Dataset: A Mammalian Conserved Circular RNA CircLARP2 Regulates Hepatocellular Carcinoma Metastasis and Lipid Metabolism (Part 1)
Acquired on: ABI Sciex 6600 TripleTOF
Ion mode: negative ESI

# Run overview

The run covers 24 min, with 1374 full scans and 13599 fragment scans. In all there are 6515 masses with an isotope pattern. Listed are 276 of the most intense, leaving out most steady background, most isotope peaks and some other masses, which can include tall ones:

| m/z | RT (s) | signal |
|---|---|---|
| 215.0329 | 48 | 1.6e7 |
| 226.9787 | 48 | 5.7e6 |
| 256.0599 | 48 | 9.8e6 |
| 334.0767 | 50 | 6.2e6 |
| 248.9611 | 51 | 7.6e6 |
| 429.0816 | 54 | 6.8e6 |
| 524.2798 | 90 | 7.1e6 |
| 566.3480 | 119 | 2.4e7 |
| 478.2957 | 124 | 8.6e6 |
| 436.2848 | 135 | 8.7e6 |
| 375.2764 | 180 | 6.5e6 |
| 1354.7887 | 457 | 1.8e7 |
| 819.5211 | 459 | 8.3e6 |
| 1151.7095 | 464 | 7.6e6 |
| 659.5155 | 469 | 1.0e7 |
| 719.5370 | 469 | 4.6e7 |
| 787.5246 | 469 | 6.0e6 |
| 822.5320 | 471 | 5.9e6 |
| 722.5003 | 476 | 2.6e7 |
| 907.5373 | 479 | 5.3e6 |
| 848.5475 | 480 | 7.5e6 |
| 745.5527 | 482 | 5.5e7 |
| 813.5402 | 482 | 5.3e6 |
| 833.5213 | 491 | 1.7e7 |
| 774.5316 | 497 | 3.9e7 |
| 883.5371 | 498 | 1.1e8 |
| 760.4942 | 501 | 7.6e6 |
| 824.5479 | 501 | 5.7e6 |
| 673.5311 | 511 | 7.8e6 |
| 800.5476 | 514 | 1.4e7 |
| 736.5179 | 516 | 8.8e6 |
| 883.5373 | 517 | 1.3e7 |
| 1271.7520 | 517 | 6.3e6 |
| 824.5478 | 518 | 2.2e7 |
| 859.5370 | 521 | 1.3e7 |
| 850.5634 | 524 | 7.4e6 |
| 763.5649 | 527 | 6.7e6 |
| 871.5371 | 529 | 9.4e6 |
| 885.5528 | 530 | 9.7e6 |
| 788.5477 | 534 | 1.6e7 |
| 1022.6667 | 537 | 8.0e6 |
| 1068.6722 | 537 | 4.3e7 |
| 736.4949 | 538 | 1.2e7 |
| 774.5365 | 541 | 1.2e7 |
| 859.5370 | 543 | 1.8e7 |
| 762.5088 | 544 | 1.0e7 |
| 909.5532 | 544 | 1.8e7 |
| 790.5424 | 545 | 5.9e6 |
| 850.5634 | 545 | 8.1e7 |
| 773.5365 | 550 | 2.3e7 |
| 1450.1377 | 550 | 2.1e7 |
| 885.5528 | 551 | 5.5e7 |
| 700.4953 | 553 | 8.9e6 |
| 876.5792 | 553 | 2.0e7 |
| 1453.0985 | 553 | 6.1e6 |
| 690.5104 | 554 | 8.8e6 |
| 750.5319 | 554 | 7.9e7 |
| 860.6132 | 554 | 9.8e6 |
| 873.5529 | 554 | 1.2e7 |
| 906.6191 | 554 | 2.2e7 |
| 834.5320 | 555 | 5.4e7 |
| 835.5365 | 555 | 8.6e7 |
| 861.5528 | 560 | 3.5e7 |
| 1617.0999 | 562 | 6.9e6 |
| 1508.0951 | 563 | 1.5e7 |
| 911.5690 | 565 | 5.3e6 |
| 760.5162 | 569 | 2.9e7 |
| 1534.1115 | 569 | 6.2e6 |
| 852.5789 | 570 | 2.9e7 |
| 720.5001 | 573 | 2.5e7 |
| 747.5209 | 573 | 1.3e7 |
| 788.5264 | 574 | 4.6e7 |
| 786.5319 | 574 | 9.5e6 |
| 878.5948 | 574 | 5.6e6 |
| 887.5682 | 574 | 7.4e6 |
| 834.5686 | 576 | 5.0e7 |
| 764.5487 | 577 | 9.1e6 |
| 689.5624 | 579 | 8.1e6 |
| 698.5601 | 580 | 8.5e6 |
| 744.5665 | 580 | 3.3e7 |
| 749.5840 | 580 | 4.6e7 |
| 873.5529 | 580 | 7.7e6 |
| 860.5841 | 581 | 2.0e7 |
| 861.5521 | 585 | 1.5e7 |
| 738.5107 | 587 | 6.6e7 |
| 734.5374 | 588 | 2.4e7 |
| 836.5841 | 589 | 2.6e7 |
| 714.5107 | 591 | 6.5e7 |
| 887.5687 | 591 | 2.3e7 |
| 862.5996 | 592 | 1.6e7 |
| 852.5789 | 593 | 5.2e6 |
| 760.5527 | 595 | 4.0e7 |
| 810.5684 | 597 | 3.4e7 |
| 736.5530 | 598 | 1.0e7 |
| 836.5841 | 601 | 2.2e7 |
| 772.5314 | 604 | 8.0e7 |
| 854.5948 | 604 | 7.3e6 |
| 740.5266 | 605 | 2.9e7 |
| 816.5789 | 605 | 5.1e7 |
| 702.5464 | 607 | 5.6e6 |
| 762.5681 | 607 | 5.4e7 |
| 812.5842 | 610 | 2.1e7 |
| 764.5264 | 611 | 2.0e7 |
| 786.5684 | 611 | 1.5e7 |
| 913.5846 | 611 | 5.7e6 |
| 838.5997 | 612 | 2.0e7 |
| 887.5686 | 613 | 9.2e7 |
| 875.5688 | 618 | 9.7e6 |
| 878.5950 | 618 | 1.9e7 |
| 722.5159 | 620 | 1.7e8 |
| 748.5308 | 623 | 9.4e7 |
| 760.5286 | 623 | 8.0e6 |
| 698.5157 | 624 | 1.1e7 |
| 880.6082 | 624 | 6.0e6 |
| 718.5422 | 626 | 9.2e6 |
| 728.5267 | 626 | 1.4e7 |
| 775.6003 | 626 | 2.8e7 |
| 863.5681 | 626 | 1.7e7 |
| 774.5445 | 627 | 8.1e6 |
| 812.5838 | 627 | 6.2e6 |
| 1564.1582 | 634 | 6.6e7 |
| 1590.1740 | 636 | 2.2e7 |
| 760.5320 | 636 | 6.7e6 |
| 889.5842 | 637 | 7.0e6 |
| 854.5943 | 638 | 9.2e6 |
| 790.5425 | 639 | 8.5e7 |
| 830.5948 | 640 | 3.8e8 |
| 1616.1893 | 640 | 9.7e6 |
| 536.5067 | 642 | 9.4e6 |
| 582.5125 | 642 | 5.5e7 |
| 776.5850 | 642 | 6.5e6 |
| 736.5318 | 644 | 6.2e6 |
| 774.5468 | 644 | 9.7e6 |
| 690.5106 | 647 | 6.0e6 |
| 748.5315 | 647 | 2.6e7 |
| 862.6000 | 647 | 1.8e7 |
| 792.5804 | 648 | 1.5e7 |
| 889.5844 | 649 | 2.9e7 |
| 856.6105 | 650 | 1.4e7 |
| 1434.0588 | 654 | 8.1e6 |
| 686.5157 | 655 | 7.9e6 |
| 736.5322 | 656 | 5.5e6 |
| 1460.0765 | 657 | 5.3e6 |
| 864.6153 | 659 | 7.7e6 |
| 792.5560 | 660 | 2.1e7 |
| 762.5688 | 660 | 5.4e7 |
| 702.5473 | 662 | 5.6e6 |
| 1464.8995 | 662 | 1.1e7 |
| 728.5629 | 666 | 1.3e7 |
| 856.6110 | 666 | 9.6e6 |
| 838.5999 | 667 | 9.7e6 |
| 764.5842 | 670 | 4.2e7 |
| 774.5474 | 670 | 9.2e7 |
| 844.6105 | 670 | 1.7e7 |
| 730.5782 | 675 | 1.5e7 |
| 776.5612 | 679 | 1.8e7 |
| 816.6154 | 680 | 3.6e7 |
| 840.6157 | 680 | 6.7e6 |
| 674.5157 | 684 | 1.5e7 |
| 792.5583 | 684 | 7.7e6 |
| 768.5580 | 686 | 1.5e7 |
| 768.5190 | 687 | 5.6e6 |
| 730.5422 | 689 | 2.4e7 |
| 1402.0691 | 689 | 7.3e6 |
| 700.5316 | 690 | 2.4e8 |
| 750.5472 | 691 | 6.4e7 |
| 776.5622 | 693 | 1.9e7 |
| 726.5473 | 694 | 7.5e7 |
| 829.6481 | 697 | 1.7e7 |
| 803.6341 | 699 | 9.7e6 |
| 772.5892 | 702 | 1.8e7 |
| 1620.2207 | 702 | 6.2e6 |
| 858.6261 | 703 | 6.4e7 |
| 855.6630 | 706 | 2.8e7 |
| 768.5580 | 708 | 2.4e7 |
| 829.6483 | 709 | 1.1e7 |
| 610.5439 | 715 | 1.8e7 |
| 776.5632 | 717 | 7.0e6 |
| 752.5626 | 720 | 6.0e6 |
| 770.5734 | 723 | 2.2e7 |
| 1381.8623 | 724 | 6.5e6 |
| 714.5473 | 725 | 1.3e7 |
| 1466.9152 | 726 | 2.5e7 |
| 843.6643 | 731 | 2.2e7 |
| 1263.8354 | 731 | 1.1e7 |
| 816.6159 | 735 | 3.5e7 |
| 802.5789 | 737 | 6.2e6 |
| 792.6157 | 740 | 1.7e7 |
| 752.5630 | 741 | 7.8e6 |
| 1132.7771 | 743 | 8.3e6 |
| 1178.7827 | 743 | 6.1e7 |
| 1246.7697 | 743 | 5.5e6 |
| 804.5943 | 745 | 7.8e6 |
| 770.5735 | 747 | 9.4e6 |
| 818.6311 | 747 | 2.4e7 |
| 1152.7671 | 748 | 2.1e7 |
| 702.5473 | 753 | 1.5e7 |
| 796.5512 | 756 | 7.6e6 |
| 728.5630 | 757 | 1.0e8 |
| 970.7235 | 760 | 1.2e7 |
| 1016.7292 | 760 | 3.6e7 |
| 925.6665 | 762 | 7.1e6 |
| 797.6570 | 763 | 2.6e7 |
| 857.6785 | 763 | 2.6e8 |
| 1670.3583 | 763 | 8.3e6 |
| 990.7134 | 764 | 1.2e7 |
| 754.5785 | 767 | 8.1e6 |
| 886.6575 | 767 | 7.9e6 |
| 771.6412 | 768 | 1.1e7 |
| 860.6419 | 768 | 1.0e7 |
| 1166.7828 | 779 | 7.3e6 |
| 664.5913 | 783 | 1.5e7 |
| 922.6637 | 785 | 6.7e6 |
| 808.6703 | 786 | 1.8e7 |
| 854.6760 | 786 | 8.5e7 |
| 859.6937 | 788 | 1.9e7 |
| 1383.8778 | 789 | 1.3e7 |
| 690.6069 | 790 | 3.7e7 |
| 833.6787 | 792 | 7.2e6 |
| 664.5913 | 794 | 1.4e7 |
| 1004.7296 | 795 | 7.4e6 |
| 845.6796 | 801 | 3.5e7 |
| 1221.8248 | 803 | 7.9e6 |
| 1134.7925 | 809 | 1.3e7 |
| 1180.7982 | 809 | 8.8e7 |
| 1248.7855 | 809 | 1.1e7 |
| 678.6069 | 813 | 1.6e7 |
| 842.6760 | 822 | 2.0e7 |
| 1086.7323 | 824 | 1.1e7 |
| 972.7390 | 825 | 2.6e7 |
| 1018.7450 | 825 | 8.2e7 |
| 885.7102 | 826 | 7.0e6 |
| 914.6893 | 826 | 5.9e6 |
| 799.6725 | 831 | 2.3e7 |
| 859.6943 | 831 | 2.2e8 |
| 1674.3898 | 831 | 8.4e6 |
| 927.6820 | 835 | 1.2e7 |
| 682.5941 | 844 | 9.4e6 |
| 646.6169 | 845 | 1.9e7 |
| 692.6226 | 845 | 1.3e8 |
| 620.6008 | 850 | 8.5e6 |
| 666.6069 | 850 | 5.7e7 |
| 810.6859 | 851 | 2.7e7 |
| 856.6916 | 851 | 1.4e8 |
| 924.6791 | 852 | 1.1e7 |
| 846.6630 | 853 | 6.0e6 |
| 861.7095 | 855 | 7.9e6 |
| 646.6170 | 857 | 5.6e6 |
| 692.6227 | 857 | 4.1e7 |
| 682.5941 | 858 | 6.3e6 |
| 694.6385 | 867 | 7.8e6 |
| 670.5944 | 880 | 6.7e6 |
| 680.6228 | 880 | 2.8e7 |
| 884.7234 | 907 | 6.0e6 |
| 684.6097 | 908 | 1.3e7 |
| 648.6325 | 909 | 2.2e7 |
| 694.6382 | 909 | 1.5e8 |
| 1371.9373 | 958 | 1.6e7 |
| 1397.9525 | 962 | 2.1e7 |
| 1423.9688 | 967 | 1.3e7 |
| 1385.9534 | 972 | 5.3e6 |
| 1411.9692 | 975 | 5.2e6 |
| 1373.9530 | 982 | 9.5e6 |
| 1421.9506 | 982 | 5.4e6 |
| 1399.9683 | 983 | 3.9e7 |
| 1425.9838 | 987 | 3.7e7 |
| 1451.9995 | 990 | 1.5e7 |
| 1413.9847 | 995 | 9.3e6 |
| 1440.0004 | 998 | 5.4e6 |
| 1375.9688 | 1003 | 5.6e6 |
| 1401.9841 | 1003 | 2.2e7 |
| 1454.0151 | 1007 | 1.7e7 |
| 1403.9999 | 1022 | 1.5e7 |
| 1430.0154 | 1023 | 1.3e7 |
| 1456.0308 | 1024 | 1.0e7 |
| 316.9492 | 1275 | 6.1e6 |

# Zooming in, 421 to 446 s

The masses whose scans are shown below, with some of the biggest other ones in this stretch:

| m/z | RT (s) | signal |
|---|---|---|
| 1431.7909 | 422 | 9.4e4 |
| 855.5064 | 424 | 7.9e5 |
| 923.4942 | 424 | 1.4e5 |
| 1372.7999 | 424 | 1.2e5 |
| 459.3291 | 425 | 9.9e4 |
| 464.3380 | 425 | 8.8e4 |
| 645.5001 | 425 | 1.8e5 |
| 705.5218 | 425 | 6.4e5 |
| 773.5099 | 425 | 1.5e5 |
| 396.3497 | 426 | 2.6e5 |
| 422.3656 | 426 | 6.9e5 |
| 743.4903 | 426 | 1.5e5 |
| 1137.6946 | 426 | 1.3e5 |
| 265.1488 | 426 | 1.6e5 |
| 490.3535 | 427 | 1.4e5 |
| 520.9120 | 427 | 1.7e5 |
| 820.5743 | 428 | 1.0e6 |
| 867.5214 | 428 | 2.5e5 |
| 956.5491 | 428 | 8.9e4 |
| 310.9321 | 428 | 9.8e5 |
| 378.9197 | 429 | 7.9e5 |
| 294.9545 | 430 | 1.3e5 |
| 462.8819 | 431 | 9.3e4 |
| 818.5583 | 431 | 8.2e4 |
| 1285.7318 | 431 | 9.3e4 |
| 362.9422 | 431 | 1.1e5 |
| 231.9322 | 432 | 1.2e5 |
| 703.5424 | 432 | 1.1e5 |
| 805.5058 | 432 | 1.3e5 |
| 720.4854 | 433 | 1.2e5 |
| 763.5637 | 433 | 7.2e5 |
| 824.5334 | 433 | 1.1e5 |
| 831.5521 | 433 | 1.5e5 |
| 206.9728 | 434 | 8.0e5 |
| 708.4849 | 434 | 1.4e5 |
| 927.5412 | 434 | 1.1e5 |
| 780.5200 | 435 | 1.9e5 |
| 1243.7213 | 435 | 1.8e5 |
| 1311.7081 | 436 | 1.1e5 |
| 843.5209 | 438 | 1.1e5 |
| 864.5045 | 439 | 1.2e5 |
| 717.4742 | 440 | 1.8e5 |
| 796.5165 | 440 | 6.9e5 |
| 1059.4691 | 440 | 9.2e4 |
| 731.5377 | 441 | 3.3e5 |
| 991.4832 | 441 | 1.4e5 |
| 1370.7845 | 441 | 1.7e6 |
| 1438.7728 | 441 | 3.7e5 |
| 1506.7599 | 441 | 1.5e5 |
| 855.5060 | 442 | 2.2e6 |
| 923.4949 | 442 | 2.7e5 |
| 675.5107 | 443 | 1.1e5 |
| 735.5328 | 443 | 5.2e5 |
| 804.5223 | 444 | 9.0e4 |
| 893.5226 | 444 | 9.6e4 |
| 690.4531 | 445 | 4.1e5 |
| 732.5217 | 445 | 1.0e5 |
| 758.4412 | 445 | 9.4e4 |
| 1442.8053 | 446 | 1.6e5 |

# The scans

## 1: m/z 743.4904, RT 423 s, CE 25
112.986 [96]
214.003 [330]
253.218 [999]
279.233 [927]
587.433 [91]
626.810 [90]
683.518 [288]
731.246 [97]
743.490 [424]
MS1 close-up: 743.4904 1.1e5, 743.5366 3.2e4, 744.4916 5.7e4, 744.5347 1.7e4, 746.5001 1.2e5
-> Ion formula probably C40H72O10P-.
Peak assignments:
- m/z 743.490 C40H72O10P- (precursor)
- m/z 587.433 C36H59O6-
- m/z 279.233 C18H31O2-
- m/z 253.218 C16H29O2-
- m/z 214.003 C8H7O5P-•

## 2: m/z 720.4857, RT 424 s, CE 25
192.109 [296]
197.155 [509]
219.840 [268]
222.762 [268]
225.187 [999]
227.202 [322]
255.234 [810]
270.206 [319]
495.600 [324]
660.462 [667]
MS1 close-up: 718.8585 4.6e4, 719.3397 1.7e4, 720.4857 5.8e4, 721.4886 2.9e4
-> Level 3: PC 28:1 | C36H70NO8P | [M+HCOO]-.
Peak assignments:
- m/z 660.462 C35H67NO8P- loss of C2H4O2
- m/z 255.234 C16H31O2-
- m/z 227.202 C14H27O2-
- m/z 225.187 C14H25O2-
- m/z 197.155 C12H21O2-

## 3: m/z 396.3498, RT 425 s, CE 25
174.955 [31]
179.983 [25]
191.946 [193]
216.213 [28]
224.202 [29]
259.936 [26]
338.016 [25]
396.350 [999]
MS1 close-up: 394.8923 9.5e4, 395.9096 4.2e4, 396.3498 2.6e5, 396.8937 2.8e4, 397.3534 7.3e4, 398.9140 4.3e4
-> Ion formula probably C24H46NO3-.

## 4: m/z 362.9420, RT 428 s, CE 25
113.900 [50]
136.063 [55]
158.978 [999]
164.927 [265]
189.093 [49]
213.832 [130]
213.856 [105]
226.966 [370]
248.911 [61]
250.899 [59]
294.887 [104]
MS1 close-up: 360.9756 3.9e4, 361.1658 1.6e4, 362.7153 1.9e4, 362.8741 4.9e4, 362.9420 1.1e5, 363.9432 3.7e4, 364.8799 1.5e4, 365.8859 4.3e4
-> Likely inorganic or metal-containing ion.

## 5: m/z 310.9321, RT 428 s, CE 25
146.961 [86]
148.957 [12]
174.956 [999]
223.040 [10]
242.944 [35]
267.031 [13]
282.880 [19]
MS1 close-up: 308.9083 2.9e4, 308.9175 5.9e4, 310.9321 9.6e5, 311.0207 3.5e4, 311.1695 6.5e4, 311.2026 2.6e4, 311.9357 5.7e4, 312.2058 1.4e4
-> Likely inorganic or metal-containing ion.

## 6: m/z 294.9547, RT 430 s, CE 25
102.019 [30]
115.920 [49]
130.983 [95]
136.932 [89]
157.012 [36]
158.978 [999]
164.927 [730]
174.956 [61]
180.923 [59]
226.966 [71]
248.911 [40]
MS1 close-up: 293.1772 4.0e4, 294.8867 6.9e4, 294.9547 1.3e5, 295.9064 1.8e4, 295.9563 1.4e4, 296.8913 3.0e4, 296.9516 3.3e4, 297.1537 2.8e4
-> Likely inorganic or metal-containing ion.

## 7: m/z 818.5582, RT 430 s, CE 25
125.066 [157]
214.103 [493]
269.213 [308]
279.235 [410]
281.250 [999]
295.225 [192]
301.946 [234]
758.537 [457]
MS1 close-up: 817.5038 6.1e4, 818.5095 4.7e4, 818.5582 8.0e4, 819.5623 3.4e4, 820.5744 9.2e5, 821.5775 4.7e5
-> [M+HCOO]- of PC 34:2;O, C42H80NO9P.
Peak assignments:
- m/z 758.537 C41H77NO9P- loss of C2H4O2
- m/z 281.250 C18H33O2-
- m/z 269.213 C16H29O3-

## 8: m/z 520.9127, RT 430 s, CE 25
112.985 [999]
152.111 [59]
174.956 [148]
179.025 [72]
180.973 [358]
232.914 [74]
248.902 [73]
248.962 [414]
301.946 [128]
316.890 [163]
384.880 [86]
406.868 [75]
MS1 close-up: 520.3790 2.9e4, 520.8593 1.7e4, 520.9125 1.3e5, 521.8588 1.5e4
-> Likely inorganic or metal-containing ion.

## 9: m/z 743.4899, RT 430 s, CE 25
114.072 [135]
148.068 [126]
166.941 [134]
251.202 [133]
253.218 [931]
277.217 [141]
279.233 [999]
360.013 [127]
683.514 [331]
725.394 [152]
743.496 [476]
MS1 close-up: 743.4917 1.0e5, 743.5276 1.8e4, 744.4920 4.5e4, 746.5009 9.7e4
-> Ion formula probably C40H72O10P-.
Peak assignments:
- m/z 743.496 C40H72O10P- (precursor)
- m/z 279.233 C18H31O2-
- m/z 277.217 C18H29O2-
- m/z 253.218 C16H29O2-
- m/z 251.202 C16H27O2-

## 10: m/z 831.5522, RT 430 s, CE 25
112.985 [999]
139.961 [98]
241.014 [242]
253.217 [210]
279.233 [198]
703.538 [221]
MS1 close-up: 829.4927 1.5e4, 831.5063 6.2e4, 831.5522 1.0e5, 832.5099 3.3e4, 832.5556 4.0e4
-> Ion formula probably C41H81N2NaO11P-. Another ion of the same compound would help confirm this.
Peak assignments:
- m/z 279.233 C18H31O2-
- m/z 253.217 C16H29O2-
- m/z 112.985 C2H2NaO4-

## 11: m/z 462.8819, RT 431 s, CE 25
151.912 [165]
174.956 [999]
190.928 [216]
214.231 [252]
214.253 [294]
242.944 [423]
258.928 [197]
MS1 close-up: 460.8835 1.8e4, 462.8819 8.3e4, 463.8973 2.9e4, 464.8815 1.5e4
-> Likely inorganic or metal-containing ion.

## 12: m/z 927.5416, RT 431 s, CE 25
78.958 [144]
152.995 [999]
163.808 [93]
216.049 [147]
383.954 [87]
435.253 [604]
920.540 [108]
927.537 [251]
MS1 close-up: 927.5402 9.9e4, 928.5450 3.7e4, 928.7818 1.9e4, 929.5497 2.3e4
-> [M-H]- of C45H86O15P2; a weak lead is CCCCCCCCC=CCCCCCCCC(=O)OCC(O)COP(=O)(O)OCC(O)COP(=O)(O)OCC(O)COC(=O)CCCCCCCC=CCCCCCCCC or something close to it.
Peak assignments:
- m/z 927.537 C45H85O15P2- (precursor)
- m/z 435.253 C21H40O7P-
- m/z 152.995 C3H6O5P-

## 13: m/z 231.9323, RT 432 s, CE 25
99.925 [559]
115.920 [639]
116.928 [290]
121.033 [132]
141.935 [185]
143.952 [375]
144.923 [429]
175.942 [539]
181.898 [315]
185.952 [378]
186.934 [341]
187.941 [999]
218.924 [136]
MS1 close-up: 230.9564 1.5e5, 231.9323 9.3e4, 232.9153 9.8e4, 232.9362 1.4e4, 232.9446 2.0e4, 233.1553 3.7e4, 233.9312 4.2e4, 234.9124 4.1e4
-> Likely inorganic or metal-containing ion.

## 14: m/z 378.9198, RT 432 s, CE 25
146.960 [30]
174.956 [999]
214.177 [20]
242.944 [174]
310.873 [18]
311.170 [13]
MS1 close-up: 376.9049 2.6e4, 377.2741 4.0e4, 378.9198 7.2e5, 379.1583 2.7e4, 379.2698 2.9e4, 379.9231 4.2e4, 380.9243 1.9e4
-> Likely inorganic or metal-containing ion.

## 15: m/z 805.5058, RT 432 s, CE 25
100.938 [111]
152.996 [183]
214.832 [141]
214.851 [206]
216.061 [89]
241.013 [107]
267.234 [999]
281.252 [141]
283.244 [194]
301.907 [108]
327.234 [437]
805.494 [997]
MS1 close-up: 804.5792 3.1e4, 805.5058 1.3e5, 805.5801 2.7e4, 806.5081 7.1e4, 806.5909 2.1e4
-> phosphatidylglycerol (or its isomer BMP); PG 17:1_22:6; C45H75O10P; [M-H]-. Chain lengths come from the fragments; sn-positions and double-bond positions are open.
Peak assignments:
- m/z 327.234 C22H31O2-
- m/z 283.244 C21H31-
- m/z 267.234 C17H31O2-
- m/z 241.013 C6H10O8P-
- m/z 152.996 C3H6O5P-

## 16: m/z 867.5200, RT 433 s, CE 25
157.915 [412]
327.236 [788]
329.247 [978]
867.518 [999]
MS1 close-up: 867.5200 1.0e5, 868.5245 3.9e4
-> Ion formula probably C50H76O10P-. A better scan would help confirm this.

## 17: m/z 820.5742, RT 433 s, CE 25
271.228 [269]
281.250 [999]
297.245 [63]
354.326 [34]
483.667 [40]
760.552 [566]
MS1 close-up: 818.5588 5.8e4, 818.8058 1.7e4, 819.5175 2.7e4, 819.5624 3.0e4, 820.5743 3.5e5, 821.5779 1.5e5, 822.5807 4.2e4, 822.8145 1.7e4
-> Tentatively the lipid PC 34:1;O (C42H82NO9P, [M+HCOO]-).
Peak assignments:
- m/z 760.552 C41H79NO9P- loss of C2H4O2
- m/z 297.245 C18H33O3-
- m/z 281.250 C18H33O2-
- m/z 271.228 C16H31O3-

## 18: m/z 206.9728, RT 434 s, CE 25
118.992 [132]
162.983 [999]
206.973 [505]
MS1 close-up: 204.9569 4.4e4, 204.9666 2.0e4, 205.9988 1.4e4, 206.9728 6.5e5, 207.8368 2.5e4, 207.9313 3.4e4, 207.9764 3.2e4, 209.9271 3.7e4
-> Likely inorganic or metal-containing ion. A better scan would help confirm this.

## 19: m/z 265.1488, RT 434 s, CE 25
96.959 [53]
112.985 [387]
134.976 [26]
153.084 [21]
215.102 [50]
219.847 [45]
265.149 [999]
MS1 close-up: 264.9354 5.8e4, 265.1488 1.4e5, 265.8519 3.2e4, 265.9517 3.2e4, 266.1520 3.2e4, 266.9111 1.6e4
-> Ion formula probably C12H25O4S-.

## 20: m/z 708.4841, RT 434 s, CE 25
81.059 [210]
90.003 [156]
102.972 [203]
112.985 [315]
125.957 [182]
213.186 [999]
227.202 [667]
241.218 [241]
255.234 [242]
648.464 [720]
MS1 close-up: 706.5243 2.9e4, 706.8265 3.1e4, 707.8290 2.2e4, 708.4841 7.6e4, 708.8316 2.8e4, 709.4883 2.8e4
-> Fragments are those of a phosphatidylcholine. Mass fits PC 13:0_14:0, C35H70NO8P, as [M+HCOO]-.
Peak assignments:
- m/z 648.464 C34H67NO8P- loss of C2H4O2
- m/z 255.234 C16H31O2-
- m/z 241.218 C15H29O2-
- m/z 227.202 C14H27O2-

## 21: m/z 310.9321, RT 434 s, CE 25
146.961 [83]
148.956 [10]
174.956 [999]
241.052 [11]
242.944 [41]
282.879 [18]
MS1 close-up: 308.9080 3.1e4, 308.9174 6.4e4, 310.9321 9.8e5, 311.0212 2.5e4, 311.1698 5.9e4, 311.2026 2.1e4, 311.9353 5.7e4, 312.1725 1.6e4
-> Likely inorganic or metal-containing ion.

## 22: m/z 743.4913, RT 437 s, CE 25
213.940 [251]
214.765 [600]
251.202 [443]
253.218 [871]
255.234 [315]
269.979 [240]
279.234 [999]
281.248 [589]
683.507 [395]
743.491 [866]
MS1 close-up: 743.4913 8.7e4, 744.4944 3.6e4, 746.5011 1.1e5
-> C40H72O10P-; most likely C40H73O10P as [M-H]-. No structure assigned. Likely class: Glycerophospholipids.
Peak assignments:
- m/z 743.491 C40H72O10P- (precursor)
- m/z 279.234 C18H31O2-
- m/z 269.979 C6H7O10P-•
- m/z 255.234 C16H31O2-
- m/z 253.218 C16H29O2-
- m/z 251.202 C16H27O2-

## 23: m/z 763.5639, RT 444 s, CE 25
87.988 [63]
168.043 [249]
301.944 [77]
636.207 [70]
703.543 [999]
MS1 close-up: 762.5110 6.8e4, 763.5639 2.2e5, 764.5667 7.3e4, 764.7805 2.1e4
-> Ion formula C40H80N2O9P-; adduct and structure open.
Peak assignments:
- m/z 703.543 C38H76N2O7P- loss of C2H4O2
- m/z 168.043 C4H11NO4P-

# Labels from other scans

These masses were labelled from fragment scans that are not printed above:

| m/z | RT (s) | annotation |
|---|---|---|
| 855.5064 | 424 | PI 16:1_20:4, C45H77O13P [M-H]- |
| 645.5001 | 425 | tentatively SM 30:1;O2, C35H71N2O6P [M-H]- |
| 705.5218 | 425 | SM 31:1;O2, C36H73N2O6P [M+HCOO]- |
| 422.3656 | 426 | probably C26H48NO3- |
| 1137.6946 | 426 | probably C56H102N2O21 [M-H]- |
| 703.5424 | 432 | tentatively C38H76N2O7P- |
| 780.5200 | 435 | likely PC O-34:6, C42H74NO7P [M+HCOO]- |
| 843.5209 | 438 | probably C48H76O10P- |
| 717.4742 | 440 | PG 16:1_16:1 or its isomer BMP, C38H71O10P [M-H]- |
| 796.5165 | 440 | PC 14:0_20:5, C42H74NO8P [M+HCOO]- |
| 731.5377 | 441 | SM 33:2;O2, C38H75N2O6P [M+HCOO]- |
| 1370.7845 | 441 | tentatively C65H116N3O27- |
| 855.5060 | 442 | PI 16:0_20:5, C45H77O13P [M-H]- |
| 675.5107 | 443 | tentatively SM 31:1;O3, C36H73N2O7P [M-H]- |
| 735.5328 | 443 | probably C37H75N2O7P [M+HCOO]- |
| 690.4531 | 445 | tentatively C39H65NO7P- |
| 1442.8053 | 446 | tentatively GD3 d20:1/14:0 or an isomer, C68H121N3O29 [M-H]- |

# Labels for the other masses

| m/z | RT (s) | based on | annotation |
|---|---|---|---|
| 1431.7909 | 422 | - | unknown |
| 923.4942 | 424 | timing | probably [M-H+HCOONa]- of the molecule that gives 855.5064 (PI 16:1_20:4) |
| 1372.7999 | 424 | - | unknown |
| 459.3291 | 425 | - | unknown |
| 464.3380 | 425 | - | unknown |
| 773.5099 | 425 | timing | probably [M+HCOO+HCOONa]- of the molecule that gives 705.5218 (SM 31:1;O2) |
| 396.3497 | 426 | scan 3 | tentatively C24H46NO3- |
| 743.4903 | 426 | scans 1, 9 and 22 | probably C40H73O10P [M-H]- |
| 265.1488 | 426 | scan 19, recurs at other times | tentatively C12H25O4S- (perhaps background, or a peak's tail) |
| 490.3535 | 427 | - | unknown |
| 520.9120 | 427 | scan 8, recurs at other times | probably an inorganic or metal-containing ion (perhaps background, or a peak's tail) |
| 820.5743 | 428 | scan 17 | tentatively PC 34:1;O, C42H82NO9P [M+HCOO]- |
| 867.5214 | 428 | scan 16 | tentatively C50H76O10P- |
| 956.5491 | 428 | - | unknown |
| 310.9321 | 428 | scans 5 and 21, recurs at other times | probably an inorganic or metal-containing ion (perhaps background, or a peak's tail) |
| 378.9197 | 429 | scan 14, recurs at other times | probably an inorganic or metal-containing ion (perhaps background, or a peak's tail) |
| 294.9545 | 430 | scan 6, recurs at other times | probably an inorganic or metal-containing ion (perhaps background, or a peak's tail) |
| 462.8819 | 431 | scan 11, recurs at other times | probably an inorganic or metal-containing ion (perhaps background, or a peak's tail) |
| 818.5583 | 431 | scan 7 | PC 34:2;O, C42H80NO9P [M+HCOO]- |
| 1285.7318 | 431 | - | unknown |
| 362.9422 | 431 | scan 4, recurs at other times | probably an inorganic or metal-containing ion (perhaps background, or a peak's tail) |
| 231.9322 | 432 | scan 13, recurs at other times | probably an inorganic or metal-containing ion (perhaps background, or a peak's tail) |
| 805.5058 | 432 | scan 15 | PG 17:1_22:6 or its isomer BMP, C45H75O10P [M-H]- |
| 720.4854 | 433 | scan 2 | PC 28:1, C36H70NO8P [M+HCOO]- |
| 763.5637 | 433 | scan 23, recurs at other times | C40H80N2O9P- (perhaps background, or a peak's tail) |
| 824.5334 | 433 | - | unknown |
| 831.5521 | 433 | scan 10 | tentatively C41H81N2NaO11P- |
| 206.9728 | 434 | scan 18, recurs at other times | probably an inorganic or metal-containing ion (perhaps background, or a peak's tail) |
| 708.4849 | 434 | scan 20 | PC 13:0_14:0, C35H70NO8P [M+HCOO]- |
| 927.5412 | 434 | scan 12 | tentatively CCCCCCCCC=CCCCCCCCC(=O)OCC(O)COP(=O)(O)OCC(O)COP(=O)(O)OCC(O)COC(=O)CCCCCCCC=CCCCCCCCC or an isomer, C45H86O15P2 [M-H]- |
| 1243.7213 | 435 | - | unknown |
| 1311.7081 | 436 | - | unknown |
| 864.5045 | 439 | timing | probably [M+HCOO+HCOONa]- of the molecule that gives 796.5165 (PC 14:0_20:5) |
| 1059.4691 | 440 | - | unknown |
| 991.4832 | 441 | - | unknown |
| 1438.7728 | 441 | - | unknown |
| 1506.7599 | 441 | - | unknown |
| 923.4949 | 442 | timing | probably [M-H+HCOONa]- of the molecule that gives 855.5060 (PI 16:0_20:5) |
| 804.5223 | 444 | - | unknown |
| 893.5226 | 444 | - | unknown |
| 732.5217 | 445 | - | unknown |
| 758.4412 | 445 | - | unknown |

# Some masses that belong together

- At 424 s, 2 masses probably come from one molecule, PI 16:1_20:4 (C45H77O13P): 855.5064 [M-H]- and 923.4942 [M-H+HCOONa]-.
- At 425 s, 2 masses probably come from one molecule, SM 31:1;O2 (C36H73N2O6P): 705.5218 [M+HCOO]- and 773.5099 [M+HCOO+HCOONa]-.
- At 440 s, 2 masses probably come from one molecule, PC 14:0_20:5 (C42H74NO8P): 796.5165 [M+HCOO]- and 864.5045 [M+HCOO+HCOONa]-.
- At 442 s, 2 masses probably come from one molecule, PI 16:0_20:5 (C45H77O13P): 855.5060 [M-H]- and 923.4949 [M-H+HCOONa]-.